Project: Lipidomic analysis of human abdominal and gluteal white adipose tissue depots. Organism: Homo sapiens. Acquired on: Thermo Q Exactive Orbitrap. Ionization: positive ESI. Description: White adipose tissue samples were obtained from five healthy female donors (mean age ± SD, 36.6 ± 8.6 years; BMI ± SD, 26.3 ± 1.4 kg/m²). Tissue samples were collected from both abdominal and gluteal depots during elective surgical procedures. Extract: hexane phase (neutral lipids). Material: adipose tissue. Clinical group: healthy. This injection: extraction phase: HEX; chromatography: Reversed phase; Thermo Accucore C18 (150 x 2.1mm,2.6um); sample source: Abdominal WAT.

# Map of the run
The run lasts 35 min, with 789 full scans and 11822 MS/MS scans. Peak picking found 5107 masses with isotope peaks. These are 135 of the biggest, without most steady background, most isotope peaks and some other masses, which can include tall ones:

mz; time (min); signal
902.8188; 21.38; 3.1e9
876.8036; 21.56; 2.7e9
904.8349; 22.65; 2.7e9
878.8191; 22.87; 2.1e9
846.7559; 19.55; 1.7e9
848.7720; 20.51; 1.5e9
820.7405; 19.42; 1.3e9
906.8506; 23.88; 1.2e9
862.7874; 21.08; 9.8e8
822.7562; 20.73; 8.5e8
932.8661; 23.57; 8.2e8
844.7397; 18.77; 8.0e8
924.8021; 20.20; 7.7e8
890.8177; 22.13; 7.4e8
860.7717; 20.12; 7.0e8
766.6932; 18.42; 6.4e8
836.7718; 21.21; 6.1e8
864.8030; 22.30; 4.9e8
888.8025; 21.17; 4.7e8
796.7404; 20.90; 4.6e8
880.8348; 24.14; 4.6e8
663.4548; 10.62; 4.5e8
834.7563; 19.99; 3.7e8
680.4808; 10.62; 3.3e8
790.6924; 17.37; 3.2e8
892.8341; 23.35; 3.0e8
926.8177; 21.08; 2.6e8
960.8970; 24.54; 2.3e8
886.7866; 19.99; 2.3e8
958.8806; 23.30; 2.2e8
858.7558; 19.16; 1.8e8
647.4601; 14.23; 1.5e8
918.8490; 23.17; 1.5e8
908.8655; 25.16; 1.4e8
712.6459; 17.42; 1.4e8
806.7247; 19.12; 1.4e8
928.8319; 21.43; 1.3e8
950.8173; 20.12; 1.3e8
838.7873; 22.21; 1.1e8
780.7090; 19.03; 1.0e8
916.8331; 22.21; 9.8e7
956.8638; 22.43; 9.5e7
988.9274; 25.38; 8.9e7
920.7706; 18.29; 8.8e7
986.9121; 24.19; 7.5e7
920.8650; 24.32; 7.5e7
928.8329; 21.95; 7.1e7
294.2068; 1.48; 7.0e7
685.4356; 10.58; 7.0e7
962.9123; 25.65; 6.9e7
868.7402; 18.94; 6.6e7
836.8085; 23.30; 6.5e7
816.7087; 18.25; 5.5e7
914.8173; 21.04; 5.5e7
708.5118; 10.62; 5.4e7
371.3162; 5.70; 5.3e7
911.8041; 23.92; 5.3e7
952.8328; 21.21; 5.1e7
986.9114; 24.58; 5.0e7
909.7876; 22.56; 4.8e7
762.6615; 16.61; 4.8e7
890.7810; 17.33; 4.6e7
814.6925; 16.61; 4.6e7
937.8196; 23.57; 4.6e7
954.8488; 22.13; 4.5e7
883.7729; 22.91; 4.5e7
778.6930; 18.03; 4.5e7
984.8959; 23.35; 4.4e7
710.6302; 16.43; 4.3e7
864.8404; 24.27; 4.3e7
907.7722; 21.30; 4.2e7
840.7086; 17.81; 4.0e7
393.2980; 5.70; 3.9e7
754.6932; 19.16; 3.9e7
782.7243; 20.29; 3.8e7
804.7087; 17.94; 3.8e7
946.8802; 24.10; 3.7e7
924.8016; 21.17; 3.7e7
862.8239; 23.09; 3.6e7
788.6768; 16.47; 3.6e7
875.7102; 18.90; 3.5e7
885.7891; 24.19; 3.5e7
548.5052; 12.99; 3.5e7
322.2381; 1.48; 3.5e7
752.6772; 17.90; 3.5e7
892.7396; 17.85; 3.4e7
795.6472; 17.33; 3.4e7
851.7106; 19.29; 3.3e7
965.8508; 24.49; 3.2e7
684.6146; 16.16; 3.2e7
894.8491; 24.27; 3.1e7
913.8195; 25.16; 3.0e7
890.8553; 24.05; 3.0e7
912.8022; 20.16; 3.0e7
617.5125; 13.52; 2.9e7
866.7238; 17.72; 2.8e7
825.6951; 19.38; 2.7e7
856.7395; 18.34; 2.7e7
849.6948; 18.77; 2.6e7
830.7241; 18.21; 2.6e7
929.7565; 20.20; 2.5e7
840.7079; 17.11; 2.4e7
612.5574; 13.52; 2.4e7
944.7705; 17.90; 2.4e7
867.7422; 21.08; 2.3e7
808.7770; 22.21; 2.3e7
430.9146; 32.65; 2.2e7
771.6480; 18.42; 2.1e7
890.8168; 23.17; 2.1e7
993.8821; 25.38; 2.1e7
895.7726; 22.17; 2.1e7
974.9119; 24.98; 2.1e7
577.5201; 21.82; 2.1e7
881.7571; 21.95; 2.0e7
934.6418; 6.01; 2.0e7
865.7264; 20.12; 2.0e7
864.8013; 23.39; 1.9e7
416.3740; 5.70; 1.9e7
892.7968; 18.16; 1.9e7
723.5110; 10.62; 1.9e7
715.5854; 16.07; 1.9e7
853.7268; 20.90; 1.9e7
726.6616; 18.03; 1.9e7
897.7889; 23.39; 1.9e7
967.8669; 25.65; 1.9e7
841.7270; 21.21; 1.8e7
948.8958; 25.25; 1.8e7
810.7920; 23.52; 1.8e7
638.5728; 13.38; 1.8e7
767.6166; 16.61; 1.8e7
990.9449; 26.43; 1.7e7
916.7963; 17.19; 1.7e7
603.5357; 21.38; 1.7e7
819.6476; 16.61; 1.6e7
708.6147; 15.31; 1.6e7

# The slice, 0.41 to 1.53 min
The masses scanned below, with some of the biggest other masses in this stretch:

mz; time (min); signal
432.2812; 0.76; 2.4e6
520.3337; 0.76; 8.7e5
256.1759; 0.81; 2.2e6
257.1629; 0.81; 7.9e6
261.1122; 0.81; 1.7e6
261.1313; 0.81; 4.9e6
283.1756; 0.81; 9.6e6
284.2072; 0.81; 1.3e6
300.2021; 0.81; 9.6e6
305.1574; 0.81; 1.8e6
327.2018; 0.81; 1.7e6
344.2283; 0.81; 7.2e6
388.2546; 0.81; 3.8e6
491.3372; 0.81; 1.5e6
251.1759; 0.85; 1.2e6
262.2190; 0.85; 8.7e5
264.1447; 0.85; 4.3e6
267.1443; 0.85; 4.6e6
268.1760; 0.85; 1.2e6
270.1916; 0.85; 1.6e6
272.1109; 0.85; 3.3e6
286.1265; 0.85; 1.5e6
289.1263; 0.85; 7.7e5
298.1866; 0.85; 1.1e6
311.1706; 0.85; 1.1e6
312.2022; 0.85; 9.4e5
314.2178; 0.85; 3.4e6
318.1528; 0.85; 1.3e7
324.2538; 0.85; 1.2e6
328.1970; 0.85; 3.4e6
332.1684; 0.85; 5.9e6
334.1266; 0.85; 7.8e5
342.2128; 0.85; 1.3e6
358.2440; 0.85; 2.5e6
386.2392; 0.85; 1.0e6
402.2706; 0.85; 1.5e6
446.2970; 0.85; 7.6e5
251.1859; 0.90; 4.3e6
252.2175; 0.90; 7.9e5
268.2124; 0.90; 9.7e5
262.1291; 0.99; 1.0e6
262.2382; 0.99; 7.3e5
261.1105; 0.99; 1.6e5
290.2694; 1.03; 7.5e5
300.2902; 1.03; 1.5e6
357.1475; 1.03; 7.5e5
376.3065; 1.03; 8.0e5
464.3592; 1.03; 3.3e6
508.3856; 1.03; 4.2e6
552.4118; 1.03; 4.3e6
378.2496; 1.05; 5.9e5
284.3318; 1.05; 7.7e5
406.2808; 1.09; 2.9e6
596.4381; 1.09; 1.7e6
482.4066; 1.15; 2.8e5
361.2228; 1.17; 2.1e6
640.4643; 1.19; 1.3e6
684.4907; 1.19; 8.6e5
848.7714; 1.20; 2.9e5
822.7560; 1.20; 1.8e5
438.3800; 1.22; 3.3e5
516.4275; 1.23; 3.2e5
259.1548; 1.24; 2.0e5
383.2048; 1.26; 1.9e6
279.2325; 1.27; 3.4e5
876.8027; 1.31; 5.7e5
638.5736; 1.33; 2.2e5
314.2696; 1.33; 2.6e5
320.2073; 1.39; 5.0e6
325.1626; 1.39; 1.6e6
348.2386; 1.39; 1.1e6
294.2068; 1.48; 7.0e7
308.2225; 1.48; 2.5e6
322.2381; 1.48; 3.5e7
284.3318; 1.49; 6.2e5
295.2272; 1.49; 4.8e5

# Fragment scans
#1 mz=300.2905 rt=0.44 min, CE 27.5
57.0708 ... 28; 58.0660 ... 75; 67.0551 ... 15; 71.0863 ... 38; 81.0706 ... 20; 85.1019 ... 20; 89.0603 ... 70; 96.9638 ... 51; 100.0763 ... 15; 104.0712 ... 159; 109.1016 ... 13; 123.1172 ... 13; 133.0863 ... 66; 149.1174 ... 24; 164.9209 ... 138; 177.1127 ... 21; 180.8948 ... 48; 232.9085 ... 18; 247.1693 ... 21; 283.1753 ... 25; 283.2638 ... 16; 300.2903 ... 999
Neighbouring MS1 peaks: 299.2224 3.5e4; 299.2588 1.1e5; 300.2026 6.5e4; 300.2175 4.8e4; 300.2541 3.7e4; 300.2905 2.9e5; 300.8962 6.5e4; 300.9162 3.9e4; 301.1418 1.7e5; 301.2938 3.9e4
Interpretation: Ion formula C18H38NO2+; adduct and structure open.
Fragment ions:
300.2903: C18H38NO2+ (precursor)
283.2638: C18H35O2+ (NH3 lost)
109.1016: C8H13+
104.0712: C4H10NO2+
100.0763: C5H10NO+
85.1019: C6H13+
81.0706: C6H9+
71.0863: C5H11+
67.0551: C5H7+
58.0660: C3H8N+
57.0708: C4H9+

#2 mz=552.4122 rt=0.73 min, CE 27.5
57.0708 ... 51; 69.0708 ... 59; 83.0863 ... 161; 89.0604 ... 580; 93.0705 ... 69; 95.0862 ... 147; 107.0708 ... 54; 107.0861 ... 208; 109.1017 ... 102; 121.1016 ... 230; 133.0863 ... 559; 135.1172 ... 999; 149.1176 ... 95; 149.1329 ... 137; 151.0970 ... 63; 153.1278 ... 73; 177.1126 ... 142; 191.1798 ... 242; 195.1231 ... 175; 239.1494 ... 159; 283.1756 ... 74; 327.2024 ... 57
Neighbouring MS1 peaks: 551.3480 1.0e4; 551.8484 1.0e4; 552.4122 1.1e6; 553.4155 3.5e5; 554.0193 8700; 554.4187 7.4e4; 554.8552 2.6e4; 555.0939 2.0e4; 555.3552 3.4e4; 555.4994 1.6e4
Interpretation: Ion formula probably C28H58NO9+.
Fragment ions:
327.2024: C14H31O8+
283.1756: C12H27O7+
239.1494: C10H23O6+
195.1231: C8H19O5+
191.1798: C14H23+
177.1126: C8H17O4+
153.1278: C10H17O+
151.0970: C6H15O4+
133.0863: C6H13O3+
109.1017: C8H13+
107.0861: C8H11+
107.0708: C4H11O3+
95.0862: C7H11+
93.0705: C7H9+
89.0604: C4H9O2+
83.0863: C6H11+
69.0708: C5H9+
57.0708: C4H9+

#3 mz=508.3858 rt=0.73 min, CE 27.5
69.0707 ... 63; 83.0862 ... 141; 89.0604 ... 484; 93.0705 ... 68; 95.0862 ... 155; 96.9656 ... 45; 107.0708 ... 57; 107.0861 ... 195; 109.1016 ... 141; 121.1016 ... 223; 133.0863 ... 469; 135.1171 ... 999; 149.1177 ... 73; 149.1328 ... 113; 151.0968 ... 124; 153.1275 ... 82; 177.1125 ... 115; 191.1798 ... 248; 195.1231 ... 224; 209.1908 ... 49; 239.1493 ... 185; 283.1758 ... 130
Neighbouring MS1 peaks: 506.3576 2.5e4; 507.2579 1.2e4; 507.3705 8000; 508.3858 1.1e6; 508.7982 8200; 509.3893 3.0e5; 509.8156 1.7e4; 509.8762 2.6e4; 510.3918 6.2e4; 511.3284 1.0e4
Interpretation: Likely formula C26H50O8 ([M+NH4]+, ion C26H54NO8+).
Fragment ions:
283.1758: C12H27O7+
239.1493: C10H23O6+
209.1908: C14H25O+
195.1231: C8H19O5+
191.1798: C14H23+
177.1125: C8H17O4+
153.1275: C10H17O+
151.0968: C6H15O4+
133.0863: C6H13O3+
109.1016: C8H13+
107.0861: C8H11+
107.0708: C4H11O3+
95.0862: C7H11+
93.0705: C7H9+
89.0604: C4H9O2+
83.0862: C6H11+
69.0707: C5H9+

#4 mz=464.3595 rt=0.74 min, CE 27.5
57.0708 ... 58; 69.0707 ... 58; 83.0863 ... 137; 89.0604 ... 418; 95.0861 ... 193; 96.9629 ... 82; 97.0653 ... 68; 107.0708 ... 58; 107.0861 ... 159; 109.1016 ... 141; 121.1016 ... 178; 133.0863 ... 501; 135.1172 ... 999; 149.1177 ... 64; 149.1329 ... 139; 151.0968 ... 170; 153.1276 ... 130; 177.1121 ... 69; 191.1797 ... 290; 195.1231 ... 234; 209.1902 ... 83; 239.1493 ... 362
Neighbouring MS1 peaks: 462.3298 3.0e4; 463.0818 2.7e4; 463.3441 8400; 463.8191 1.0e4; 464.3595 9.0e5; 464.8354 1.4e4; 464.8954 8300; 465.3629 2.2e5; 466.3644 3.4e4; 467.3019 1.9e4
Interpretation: Ion formula probably C24H50NO7+. This spectrum alone may not be enough to confirm it.
Fragment ions:
239.1493: C10H23O6+
209.1902: C14H25O+
195.1231: C8H19O5+
191.1797: C14H23+
153.1276: C10H17O+
151.0968: C6H15O4+
109.1016: C8H13+
107.0861: C8H11+
107.0708: C4H11O3+
97.0653: C6H9O+
95.0861: C7H11+
83.0863: C6H11+
69.0707: C5H9+
57.0708: C4H9+
Ranked candidates for C24H46O7 [M+NH4]+:
0.48 Tetraethylene glycol di(2-ethylhexanoate), CCCCC(CC)C(=O)OCCOCCOCCOCCOC(=O)C(CC)CCCC
0.03 2-[2-[2-(2-octanoyloxyethoxy)ethoxy]ethoxy]ethyl octanoate, CCCCCCCC(=O)OCCOCCOCCOCCOC(=O)CCCCCCC
0.49 not listed

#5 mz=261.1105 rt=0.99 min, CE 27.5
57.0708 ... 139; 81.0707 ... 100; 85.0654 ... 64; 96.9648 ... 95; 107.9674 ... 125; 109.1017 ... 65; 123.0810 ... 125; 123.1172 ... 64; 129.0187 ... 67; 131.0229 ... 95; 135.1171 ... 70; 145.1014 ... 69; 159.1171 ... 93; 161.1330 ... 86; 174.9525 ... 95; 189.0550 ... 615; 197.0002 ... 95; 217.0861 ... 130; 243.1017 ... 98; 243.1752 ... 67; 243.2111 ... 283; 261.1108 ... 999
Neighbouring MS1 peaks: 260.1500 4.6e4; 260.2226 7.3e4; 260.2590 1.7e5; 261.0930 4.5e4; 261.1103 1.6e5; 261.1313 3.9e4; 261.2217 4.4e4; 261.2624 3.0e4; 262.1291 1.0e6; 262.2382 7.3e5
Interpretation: Small ions: 161.1330 C12H17+, 159.1171 C12H15+, 145.1014 C11H13+, 129.0187 C5H5O4+, 123.0810 C8H11O+, 109.1017 C8H13+, 85.0654 C5H9O+, 81.0707 C6H9+. The spectrum may be mixed.

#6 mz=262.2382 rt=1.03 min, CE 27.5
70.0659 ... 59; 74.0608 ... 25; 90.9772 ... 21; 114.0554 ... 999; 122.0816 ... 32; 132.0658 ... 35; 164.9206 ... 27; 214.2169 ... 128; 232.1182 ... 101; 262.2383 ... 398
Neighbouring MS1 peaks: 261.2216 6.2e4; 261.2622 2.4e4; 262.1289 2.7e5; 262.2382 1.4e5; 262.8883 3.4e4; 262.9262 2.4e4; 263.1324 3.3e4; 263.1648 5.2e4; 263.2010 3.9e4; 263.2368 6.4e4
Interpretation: Ion formula probably C14H32NO3+. The spectrum may be mixed.

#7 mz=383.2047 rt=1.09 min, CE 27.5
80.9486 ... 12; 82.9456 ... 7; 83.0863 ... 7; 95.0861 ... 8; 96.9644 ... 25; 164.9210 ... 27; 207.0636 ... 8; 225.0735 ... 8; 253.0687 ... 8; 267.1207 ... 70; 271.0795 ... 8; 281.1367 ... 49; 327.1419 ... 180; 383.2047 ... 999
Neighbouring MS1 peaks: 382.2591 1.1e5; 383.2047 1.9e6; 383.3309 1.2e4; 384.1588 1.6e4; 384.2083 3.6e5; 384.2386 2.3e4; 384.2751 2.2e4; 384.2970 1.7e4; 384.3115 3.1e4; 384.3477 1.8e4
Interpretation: Likely Tributyl citrate, CCCCOC(=O)CC(O)(CC(=O)OCCCC)C(=O)OCCCC (C18H32O7, [M+Na]+). Likely class: Carboxylic acids and derivatives.
Fragment ions:
383.2047: C18H32NaO7+ (precursor)
327.1419: C14H24NaO7+ (C4H8 lost)
281.1367: C13H22NaO5+
271.0795: C10H16NaO7+
267.1207: C12H20NaO5+
253.0687: C10H14NaO6+
225.0735: C9H14NaO5+
207.0636: C9H12NaO4+
95.0861: C7H11+
Ranked candidates for C18H32O7 [M+Na]+:
0.88 Tributyl citrate, CCCCOC(=O)CC(O)(CC(=O)OCCCC)C(=O)OCCCC
0.06 tris(2-methylpropyl) 2-hydroxypropane-1,2,3-tricarboxylate, CC(C)COC(=O)CC(O)(CC(=O)OCC(C)C)C(=O)OCC(C)C
0.06 not listed

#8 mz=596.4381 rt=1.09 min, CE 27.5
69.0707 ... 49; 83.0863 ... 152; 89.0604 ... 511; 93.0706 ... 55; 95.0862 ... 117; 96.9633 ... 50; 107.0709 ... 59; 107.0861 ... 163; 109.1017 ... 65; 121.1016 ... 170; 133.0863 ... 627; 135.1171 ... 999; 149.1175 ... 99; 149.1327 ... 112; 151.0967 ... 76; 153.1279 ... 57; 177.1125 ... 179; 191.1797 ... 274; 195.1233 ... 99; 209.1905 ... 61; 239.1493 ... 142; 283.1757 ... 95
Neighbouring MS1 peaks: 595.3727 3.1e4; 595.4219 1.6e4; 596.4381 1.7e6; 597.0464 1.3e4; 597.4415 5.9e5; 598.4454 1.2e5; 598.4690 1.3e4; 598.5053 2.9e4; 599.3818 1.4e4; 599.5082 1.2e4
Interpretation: Ion formula probably C30H62NO10+.
Fragment ions:
283.1757: C12H27O7+
239.1493: C10H23O6+
209.1905: C14H25O+
195.1233: C8H19O5+
191.1797: C14H23+
177.1125: C8H17O4+
153.1279: C10H17O+
151.0967: C6H15O4+
133.0863: C6H13O3+
109.1017: C8H13+
107.0861: C8H11+
107.0709: C4H11O3+
95.0862: C7H11+
93.0706: C7H9+
89.0604: C4H9O2+
83.0863: C6H11+
69.0707: C5H9+

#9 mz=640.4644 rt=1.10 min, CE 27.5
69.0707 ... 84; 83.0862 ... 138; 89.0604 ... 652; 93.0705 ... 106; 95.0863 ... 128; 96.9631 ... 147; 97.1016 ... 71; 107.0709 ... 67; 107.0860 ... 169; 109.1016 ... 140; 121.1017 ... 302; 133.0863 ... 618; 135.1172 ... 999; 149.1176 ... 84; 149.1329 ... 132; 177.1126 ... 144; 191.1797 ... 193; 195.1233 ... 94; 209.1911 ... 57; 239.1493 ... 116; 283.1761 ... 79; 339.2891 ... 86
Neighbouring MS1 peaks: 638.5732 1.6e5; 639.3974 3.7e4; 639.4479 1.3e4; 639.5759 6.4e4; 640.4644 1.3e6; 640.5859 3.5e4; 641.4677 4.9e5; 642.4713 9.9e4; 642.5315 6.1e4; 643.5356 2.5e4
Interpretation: Ion formula probably C32H66NO11+. This spectrum alone may not be enough to confirm it.
Fragment ions:
283.1761: C12H27O7+
239.1493: C10H23O6+
209.1911: C14H25O+
195.1233: C8H19O5+
191.1797: C14H23+
177.1126: C8H17O4+
133.0863: C6H13O3+
109.1016: C8H13+
107.0860: C8H11+
107.0709: C4H11O3+
97.1016: C7H13+
95.0863: C7H11+
93.0705: C7H9+
89.0604: C4H9O2+
83.0862: C6H11+
69.0707: C5H9+

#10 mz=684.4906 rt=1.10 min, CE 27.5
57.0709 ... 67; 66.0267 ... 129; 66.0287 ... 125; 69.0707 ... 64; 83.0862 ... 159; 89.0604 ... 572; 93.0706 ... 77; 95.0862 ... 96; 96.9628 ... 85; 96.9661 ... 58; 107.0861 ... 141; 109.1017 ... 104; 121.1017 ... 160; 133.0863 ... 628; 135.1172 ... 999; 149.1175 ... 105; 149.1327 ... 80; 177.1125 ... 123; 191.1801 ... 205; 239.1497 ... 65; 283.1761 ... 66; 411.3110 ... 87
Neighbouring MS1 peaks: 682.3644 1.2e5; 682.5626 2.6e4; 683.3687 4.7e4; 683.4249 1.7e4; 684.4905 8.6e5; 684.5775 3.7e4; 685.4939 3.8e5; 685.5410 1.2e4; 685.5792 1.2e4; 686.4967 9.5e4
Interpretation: Ion formula probably C34H70NO12+.
Fragment ions:
283.1761: C12H27O7+
239.1497: C10H23O6+
191.1801: C14H23+
177.1125: C8H17O4+
133.0863: C6H13O3+
109.1017: C8H13+
107.0861: C8H11+
95.0862: C7H11+
93.0706: C7H9+
89.0604: C4H9O2+
83.0862: C6H11+
69.0707: C5H9+
57.0709: C4H9+
Ranked candidates for C34H66O12 [M+NH4]+:
0.35 CC(C)CC(C)(C#CC(C)(CC(C)C)OCCOCCOCCOCCOCCO)OCCOCCOCCOCCOCCO
0.65 not listed

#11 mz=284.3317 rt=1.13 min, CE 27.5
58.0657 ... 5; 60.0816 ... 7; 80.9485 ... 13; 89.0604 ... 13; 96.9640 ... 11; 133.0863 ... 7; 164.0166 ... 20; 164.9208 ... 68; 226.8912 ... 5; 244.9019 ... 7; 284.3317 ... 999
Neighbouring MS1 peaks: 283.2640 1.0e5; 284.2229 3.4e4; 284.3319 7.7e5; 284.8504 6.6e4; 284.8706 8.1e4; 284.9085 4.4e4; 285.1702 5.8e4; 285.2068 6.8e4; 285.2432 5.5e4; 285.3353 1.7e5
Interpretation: Ion formula probably C19H42N+. This spectrum alone may not be enough to confirm it.

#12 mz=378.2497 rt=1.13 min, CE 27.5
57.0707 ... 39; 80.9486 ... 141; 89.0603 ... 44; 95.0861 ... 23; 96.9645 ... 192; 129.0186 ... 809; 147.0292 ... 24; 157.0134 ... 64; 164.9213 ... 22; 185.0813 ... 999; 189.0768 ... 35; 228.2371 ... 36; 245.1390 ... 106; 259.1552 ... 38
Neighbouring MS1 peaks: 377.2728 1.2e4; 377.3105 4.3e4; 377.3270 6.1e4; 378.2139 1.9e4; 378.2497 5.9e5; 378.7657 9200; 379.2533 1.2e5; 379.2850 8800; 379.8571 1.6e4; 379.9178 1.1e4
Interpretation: Likely Tributyl citrate, CCCCOC(=O)CC(O)(CC(=O)OCCCC)C(=O)OCCCC (C18H32O7, [M+NH4]+). Likely class: Carboxylic acids and derivatives.
Fragment ions:
245.1390: C12H21O5+ from *C(O)(CC(=O)OCCCC)C(=O)OCCCC
185.0813: C9H13O4+
157.0134: C6H5O5+
129.0186: C5H5O4+
89.0603: C4H9O2+
Ranked candidates for C18H32O7 [M+NH4]+:
0.72 Tributyl citrate, CCCCOC(=O)CC(O)(CC(=O)OCCCC)C(=O)OCCCC
0.05 tris(2-methylpropyl) 2-hydroxypropane-1,2,3-tricarboxylate, CC(C)COC(=O)CC(O)(CC(=O)OCC(C)C)C(=O)OCC(C)C
0.03 dibutyl 2-(1-butylperoxyethenyl)-2-hydroxybutanedioate, C=C(OOCCCC)C(O)(CC(=O)OCCCC)C(=O)OCCCC
0.20 not listed

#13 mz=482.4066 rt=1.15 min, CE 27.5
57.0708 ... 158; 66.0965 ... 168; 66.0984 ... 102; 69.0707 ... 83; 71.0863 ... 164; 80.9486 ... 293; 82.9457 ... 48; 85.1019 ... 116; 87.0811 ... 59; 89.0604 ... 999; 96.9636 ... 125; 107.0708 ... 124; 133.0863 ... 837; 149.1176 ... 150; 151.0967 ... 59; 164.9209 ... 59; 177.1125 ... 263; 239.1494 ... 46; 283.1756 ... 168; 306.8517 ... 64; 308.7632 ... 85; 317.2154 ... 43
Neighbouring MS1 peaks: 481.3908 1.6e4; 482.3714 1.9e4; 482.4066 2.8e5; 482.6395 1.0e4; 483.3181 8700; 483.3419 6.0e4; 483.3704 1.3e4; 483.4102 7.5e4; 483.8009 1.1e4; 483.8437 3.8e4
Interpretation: Likely formula C25H52O7 ([M+NH4]+, ion C25H56NO7+).
Fragment ions:
283.1756: C12H27O7+
239.1494: C10H23O6+
151.0967: C6H15O4+
107.0708: C4H11O3+
87.0811: C5H11O+
85.1019: C6H13+
71.0863: C5H11+
69.0707: C5H9+
57.0708: C4H9+
Ranked candidates for C25H52O7 [M+NH4]+:
0.22 CCCCCCCCCCCCCOCCOCCOCCOCCOCCOCCO
0.06 CCCCCCCCCCCC(C)OCCOCCOCCOCCOCCOCCO (in silico)
0.72 not listed

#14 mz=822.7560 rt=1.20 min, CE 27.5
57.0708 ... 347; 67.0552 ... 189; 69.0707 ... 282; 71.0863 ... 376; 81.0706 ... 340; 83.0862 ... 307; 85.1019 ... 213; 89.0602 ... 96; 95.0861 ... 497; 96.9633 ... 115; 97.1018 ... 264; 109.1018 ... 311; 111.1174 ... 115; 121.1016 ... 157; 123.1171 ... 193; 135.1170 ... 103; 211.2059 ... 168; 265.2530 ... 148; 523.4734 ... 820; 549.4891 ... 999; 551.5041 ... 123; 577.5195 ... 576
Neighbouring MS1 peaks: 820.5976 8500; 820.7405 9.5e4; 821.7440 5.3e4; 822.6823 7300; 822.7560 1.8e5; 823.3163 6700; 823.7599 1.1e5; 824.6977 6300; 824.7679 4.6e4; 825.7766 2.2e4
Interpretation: Lipid: TG 48:1 (C51H96O6, [M+NH4]+).
Fragment ions:
551.5041: C35H67O4+
549.4891: C35H65O4+
523.4734: C33H63O4+
265.2530: C18H33O+
211.2059: C14H27O+
111.1174: C8H15+
109.1018: C8H13+
97.1018: C7H13+
95.0861: C7H11+
85.1019: C6H13+
83.0862: C6H11+
81.0706: C6H9+
71.0863: C5H11+
69.0707: C5H9+
67.0552: C5H7+
57.0708: C4H9+

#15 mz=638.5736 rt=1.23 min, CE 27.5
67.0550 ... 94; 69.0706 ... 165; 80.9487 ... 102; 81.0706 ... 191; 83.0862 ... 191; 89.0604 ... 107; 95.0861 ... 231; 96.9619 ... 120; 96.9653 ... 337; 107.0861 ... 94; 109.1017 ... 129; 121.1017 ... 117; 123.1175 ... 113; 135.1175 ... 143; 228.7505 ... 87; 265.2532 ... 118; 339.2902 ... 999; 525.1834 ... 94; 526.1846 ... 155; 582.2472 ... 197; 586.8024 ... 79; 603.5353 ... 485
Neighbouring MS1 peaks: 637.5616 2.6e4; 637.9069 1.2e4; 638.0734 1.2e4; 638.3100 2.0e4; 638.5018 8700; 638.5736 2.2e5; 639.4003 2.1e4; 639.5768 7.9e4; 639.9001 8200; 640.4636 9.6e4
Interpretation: Lipid: DG 18:1_18:1 (C39H72O5, [M+NH4]+).
Fragment ions:
339.2902: C21H39O3+
265.2532: C18H33O+
109.1017: C8H13+
107.0861: C8H11+
95.0861: C7H11+
83.0862: C6H11+
81.0706: C6H9+
69.0706: C5H9+
67.0550: C5H7+

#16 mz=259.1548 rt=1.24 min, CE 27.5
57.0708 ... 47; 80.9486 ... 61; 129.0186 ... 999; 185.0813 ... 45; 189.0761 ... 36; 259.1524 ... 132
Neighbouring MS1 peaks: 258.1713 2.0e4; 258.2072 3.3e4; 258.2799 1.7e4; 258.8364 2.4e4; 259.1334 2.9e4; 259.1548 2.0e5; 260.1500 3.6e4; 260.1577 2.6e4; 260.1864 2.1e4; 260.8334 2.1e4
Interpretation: Likely formula C13H22O5 ([M+H]+, ion C13H23O5+). Likely class: Keto acids and derivatives.
Fragment ions:
259.1524: C13H23O5+ (precursor)
185.0813: C9H13O4+ (C4H10O lost)
129.0186: C5H5O4+
57.0708: C4H9+
Ranked candidates for C13H22O5 [M+H]+:
0.09 bis(2-methylpropyl) 3-oxopentanedioate, CC(C)COC(=O)CC(=O)CC(=O)OCC(C)C
0.08 dibutyl 3-oxopentanedioate, CCCCOC(=O)CC(=O)CC(=O)OCCCC
0.06 dibutyl 2-acetylpropanedioate, CCCCOC(=O)C(C(C)=O)C(=O)OCCCC
0.05 bis(2-methylpropyl) 2-acetylpropanedioate, CC(=O)C(C(=O)OCC(C)C)C(=O)OCC(C)C
0.72 not listed

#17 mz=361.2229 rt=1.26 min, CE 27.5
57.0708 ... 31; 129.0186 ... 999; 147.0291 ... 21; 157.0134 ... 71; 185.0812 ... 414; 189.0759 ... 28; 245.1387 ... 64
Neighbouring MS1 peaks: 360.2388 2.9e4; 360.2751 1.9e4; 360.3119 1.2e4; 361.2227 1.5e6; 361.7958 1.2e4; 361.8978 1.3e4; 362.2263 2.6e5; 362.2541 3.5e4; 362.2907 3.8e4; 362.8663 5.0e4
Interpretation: [M+H]+, C18H32O7, CCCCOC(=O)CC(O)(CC(=O)OCCCC)C(=O)OCCCC, Tributyl citrate [level 2] Isomers are not excluded. (Organic acids and derivatives > Carboxylic acids and derivatives).
Fragment ions:
185.0812: C9H13O4+
157.0134: C6H5O5+
129.0186: C5H5O4+
57.0708: C4H9+ from *CCCC

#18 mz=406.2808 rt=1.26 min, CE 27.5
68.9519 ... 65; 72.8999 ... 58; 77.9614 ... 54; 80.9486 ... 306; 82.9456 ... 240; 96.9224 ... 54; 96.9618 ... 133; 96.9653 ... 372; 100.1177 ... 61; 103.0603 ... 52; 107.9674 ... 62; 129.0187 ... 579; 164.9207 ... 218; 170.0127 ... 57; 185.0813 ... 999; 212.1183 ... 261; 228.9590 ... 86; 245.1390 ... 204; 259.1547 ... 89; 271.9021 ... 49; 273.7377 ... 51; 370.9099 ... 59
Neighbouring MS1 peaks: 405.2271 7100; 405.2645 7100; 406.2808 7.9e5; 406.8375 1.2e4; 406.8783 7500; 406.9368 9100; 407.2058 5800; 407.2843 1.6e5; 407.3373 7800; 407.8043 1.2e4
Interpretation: Likely formula C20H36O7 ([M+NH4]+, ion C20H40NO7+). Likely class: Carboxylic acids and derivatives.
Fragment ions:
259.1547: C13H23O5+
245.1390: C12H21O5+
185.0813: C9H13O4+
129.0187: C5H5O4+
Ranked candidates for C20H36O7 [M+NH4]+:
0.20 CCCCCCOC(=O)C(O)(CC(=O)OCCCC)CC(=O)OCCCC
0.12 CCCCCCOC(=O)CC(O)(CC(=O)OCCCC)C(=O)OCCCC (in silico)
0.68 not listed

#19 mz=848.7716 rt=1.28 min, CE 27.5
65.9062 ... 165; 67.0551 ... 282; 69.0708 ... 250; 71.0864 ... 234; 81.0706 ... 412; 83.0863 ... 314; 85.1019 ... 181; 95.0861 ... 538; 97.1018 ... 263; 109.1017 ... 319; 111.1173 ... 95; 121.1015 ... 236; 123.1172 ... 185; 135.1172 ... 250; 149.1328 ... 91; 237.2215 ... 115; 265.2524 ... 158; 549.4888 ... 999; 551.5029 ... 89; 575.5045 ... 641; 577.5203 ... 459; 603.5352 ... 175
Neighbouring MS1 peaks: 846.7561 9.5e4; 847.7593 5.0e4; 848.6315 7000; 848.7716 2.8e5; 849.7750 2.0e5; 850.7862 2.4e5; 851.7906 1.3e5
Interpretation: triacylglycerol; TG 50:2; C53H98O6; [M+NH4]+.
Fragment ions:
577.5203: C37H69O4+
575.5045: C37H67O4+
549.4888: C35H65O4+
237.2215: C16H29O+
111.1173: C8H15+
109.1017: C8H13+
97.1018: C7H13+
95.0861: C7H11+
85.1019: C6H13+
83.0863: C6H11+
81.0706: C6H9+
71.0864: C5H11+
69.0708: C5H9+
67.0551: C5H7+

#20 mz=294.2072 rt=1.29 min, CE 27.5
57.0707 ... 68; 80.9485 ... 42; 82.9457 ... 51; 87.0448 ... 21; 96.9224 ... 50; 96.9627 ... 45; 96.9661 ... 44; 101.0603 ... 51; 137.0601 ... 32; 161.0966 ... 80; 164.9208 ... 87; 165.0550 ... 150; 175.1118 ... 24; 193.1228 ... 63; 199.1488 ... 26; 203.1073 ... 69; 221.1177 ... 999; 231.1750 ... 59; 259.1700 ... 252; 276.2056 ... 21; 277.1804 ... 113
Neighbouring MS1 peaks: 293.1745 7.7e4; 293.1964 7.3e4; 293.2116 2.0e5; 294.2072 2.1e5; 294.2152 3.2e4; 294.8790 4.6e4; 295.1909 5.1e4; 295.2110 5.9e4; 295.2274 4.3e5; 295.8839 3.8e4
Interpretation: Ion formula C17H28NO3+; adduct and structure open.
Fragment ions:
277.1804: C17H25O3+ (NH3 lost)
259.1700: C17H23O2+ (H2O + NH3 lost)
231.1750: C16H23O+ (CH5NO2 lost)
221.1177: C13H17O3+ (C4H11N lost)
193.1228: C12H17O2+
165.0550: C9H9O3+
161.0966: C11H13O+
101.0603: C5H9O2+
57.0707: C4H9+

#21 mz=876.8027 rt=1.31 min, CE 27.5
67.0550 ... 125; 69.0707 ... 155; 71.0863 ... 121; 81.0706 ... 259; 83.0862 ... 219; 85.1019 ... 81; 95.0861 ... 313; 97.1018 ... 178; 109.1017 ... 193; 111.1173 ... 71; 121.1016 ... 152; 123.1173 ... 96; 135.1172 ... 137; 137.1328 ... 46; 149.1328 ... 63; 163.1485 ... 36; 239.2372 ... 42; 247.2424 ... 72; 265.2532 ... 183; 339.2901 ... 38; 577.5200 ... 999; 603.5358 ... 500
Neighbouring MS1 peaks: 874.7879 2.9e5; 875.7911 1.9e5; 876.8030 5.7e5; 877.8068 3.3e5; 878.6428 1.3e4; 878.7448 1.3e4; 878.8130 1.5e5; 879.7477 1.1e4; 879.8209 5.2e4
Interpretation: [M+NH4]+ of TG 52:2, C55H102O6 (rule-based lipid annotation).
Fragment ions:
603.5358: C39H71O4+
577.5200: C37H69O4+
265.2532: C18H33O+
247.2424: C18H31+
239.2372: C16H31O+
111.1173: C8H15+
109.1017: C8H13+
97.1018: C7H13+
95.0861: C7H11+
85.1019: C6H13+
83.0862: C6H11+
81.0706: C6H9+
71.0863: C5H11+
69.0707: C5H9+
67.0550: C5H7+

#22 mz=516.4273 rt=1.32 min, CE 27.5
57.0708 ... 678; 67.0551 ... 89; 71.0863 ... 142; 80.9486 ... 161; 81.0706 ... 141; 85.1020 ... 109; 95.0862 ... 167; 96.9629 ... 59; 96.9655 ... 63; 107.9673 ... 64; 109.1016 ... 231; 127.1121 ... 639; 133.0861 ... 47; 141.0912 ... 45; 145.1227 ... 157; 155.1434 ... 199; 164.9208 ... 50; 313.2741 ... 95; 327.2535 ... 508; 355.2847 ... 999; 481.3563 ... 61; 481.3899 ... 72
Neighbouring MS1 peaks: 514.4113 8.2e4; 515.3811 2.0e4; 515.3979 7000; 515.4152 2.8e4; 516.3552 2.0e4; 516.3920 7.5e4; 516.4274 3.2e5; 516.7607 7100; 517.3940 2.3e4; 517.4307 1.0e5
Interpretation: Likely formula C29H54O6 ([M+NH4]+, ion C29H58NO6+). Likely class: Glycerolipids.
Fragment ions:
481.3899: C29H53O5+ (H2O + NH3 lost)
355.2847: C21H39O4+
327.2535: C19H35O4+
313.2741: C19H37O3+
155.1434: C10H19O+
145.1227: C8H17O2+
141.0912: C8H13O2+
127.1121: C8H15O+
109.1016: C8H13+
95.0862: C7H11+
85.1020: C6H13+
81.0706: C6H9+
71.0863: C5H11+
67.0551: C5H7+
57.0708: C4H9+

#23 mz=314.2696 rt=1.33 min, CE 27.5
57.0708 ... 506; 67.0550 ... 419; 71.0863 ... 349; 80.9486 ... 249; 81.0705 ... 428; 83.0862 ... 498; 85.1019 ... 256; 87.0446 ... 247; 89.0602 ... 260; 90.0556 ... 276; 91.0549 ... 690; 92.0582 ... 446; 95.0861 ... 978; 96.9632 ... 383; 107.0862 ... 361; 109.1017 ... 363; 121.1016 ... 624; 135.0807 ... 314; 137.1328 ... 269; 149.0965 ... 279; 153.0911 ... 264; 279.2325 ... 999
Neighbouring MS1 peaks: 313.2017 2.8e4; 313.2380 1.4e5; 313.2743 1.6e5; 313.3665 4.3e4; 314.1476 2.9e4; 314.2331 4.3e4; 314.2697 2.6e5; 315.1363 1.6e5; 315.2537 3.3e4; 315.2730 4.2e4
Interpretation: Ion formula C18H36NO3+; adduct and structure open.
Fragment ions:
279.2325: C18H31O2+ (H2O + NH3 lost)
153.0911: C9H13O2+
149.0965: C10H13O+
135.0807: C9H11O+
109.1017: C8H13+
107.0862: C8H11+
95.0861: C7H11+
91.0549: C7H7+
87.0446: C4H7O2+
85.1019: C6H13+
83.0862: C6H11+
81.0705: C6H9+
71.0863: C5H11+
67.0550: C5H7+
57.0708: C4H9+

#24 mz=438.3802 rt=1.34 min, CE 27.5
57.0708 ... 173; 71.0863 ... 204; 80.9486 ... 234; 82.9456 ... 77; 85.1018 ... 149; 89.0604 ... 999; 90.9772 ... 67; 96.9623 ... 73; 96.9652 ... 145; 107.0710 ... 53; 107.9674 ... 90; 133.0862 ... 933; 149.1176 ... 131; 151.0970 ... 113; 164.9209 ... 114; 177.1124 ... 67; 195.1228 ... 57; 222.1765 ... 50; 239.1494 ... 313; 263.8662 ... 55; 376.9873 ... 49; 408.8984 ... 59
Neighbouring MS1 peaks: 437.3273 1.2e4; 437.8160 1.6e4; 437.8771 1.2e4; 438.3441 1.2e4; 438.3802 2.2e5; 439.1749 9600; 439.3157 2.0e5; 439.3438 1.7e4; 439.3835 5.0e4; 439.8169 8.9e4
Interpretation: Likely formula C23H48O6 ([M+NH4]+, ion C23H52NO6+). Likely class: Organooxygen compounds.
Fragment ions:
239.1494: C10H23O6+
195.1228: C8H19O5+
151.0970: C6H15O4+
107.0710: C4H11O3+
85.1018: C6H13+
71.0863: C5H11+
57.0708: C4H9+

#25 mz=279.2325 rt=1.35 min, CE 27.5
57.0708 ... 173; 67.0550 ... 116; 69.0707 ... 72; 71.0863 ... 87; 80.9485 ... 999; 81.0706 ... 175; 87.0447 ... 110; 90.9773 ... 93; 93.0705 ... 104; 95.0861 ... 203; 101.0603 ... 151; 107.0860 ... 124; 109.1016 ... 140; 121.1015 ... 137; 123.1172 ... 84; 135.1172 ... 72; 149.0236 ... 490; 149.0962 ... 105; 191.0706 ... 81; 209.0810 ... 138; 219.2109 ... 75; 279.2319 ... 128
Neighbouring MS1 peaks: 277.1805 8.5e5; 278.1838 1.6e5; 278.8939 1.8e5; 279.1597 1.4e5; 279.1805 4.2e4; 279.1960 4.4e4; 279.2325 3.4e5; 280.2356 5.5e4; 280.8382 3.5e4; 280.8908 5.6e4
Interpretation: Ion formula C18H31O2+; adduct and structure open. The spectrum may be mixed.

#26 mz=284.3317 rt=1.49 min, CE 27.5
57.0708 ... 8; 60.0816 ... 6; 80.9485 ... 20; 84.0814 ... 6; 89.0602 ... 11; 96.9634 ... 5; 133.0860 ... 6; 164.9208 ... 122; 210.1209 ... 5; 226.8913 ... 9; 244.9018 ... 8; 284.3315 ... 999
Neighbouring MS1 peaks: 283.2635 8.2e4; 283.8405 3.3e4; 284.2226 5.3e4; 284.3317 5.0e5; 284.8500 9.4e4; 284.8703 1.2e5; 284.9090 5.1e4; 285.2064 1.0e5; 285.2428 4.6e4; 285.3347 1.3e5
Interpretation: Ion formula probably C19H42N+.

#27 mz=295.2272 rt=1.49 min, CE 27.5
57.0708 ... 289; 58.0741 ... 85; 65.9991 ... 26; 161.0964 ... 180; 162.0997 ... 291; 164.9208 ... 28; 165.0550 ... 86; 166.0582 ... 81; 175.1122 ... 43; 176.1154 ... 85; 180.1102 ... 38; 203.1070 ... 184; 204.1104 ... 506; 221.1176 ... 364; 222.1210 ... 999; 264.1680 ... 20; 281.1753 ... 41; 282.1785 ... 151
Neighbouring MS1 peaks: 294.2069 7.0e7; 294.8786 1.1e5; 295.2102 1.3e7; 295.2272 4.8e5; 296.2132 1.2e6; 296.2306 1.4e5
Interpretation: Ion formula C18H31O3+; adduct and structure open. A better scan would help confirm this. Much of the strong signal is not assigned to this ion. The spectrum may be mixed.

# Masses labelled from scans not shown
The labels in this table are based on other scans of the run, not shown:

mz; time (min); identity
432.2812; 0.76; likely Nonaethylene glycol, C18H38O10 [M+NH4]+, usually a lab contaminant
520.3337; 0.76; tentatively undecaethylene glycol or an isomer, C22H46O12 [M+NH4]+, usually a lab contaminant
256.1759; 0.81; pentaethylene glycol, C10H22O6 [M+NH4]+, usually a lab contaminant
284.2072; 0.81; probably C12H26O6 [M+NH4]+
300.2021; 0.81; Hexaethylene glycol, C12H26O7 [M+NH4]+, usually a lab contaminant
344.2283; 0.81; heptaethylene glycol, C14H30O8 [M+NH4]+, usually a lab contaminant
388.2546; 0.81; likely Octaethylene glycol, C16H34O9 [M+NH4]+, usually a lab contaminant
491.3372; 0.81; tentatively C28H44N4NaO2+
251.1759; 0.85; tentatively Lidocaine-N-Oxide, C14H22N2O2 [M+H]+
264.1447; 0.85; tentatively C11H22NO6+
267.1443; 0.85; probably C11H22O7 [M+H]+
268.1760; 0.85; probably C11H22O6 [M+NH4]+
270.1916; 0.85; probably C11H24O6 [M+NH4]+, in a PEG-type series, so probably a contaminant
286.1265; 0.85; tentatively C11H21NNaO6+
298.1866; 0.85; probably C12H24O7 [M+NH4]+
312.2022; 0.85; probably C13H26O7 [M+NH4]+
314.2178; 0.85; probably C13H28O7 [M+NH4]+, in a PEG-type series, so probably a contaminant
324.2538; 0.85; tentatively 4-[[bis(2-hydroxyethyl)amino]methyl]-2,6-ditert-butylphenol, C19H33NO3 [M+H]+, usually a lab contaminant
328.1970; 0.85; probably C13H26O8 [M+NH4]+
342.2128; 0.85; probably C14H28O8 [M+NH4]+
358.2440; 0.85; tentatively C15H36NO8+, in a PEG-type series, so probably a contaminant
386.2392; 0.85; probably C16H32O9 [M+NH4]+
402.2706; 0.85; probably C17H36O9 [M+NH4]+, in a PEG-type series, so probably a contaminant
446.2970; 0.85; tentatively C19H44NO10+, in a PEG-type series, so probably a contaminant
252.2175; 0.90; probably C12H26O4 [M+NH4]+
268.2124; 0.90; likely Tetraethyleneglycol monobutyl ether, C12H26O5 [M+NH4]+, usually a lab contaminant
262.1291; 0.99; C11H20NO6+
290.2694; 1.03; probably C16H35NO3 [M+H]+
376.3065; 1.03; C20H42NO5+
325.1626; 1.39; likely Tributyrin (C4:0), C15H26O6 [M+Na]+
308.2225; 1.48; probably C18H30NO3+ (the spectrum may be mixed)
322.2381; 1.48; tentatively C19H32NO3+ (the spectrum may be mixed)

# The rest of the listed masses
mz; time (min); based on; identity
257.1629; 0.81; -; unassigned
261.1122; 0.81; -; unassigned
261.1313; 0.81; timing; probably [M+Na]+ of the molecule that gives 256.1759 (pentaethylene glycol), usually a lab contaminant
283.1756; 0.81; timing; probably [M+H]+ of the molecule that gives 300.2021 (Hexaethylene glycol), usually a lab contaminant
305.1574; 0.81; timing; probably [M+Na]+ of the molecule that gives 300.2021 (Hexaethylene glycol), usually a lab contaminant
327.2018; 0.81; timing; probably [M+H]+ of the molecule that gives 344.2283 (heptaethylene glycol), usually a lab contaminant
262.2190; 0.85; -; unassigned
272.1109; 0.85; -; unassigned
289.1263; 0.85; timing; probably [M+Na]+ of the molecule that gives 267.1443 (C11H22O7)
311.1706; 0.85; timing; probably [M+H]+ of the molecule that gives 328.1970 (C13H26O8)
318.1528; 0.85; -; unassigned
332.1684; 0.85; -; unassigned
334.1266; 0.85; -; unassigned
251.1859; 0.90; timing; probably [M+H]+ of the molecule that gives 268.2124 (likely Tetraethyleneglycol monobutyl ether), usually a lab contaminant
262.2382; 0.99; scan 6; tentatively C14H32NO3+ (the spectrum may be mixed)
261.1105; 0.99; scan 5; unassigned
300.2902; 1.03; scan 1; C18H38NO2+
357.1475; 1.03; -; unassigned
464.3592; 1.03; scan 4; tentatively C24H50NO7+
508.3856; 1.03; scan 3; probably C26H50O8 [M+NH4]+
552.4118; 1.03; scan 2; tentatively C28H58NO9+
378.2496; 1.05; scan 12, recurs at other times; likely Tributyl citrate, C18H32O7 [M+NH4]+, usually a lab contaminant (perhaps background, or a peak's tail)
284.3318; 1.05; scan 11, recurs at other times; tentatively C19H42N+ (perhaps background, or a peak's tail)
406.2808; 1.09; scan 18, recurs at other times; probably C20H36O7 [M+NH4]+ (perhaps background, or a peak's tail)
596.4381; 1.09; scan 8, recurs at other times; tentatively C30H62NO10+ (perhaps background, or a peak's tail)
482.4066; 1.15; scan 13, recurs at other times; probably C25H52O7 [M+NH4]+ (perhaps background, or a peak's tail)
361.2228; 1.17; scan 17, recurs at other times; putatively Tributyl citrate, C18H32O7 [M+H]+, usually a lab contaminant (perhaps background, or a peak's tail)
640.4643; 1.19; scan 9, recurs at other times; tentatively C32H66NO11+ (perhaps background, or a peak's tail)
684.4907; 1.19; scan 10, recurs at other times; tentatively C34H70NO12+ (perhaps background, or a peak's tail)
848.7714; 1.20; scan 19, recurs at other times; TG 50:2, C53H98O6 [M+NH4]+ (perhaps background, or a peak's tail)
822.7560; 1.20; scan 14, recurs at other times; TG 48:1, C51H96O6 [M+NH4]+ (perhaps background, or a peak's tail)
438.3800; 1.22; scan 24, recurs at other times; probably C23H48O6 [M+NH4]+ (perhaps background, or a peak's tail)
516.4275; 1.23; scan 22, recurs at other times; probably C29H54O6 [M+NH4]+ (perhaps background, or a peak's tail)
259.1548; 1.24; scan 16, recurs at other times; probably C13H22O5 [M+H]+ (perhaps background, or a peak's tail)
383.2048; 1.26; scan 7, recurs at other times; likely Tributyl citrate, C18H32O7 [M+Na]+, usually a lab contaminant (perhaps background, or a peak's tail)
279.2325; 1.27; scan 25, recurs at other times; probably C18H31O2+ (the spectrum may be mixed) (perhaps background, or a peak's tail)
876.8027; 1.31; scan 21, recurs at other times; TG 52:2, C55H102O6 [M+NH4]+ (perhaps background, or a peak's tail)
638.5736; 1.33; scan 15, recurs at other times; DG 18:1_18:1, C39H72O5 [M+NH4]+ (perhaps background, or a peak's tail)
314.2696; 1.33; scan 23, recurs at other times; C18H36NO3+ (perhaps background, or a peak's tail)
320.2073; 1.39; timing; probably [M+NH4]+ of the molecule that gives 325.1626 (likely Tributyrin (C4:0))
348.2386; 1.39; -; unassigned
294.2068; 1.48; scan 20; C17H28NO3+
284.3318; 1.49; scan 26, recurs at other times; tentatively C19H42N+ (perhaps background, or a peak's tail)
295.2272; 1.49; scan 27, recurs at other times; probably C18H31O3+ (the spectrum may be mixed) (perhaps background, or a peak's tail)

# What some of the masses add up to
- At 0.81 min, 3 masses probably come from one molecule, Hexaethylene glycol (C12H26O7), usually a lab contaminant: 300.2021 [M+NH4]+, 283.1756 [M+H]+ and 305.1574 [M+Na]+.
- At 0.81 min, 2 masses probably come from one molecule, heptaethylene glycol (C14H30O8), usually a lab contaminant: 344.2283 [M+NH4]+ and 327.2018 [M+H]+.
- At 0.81 min, 2 masses probably come from one molecule, pentaethylene glycol (C10H22O6), usually a lab contaminant: 256.1759 [M+NH4]+ and 261.1313 [M+Na]+.
- At 0.85 min, 2 masses probably come from one molecule, C11H22O7: 267.1443 [M+H]+ and 289.1263 [M+Na]+.
- At 0.85 min, 2 masses probably come from one molecule, C13H26O8: 328.1970 [M+NH4]+ and 311.1706 [M+H]+.
- At 0.90 min, 2 masses probably come from one molecule, likely Tetraethyleneglycol monobutyl ether (C12H26O5), usually a lab contaminant: 268.2124 [M+NH4]+ and 251.1859 [M+H]+.
- At 1.39 min, 2 masses probably come from one molecule, likely Tributyrin (C4:0) (C15H26O6): 325.1626 [M+Na]+ and 320.2073 [M+NH4]+.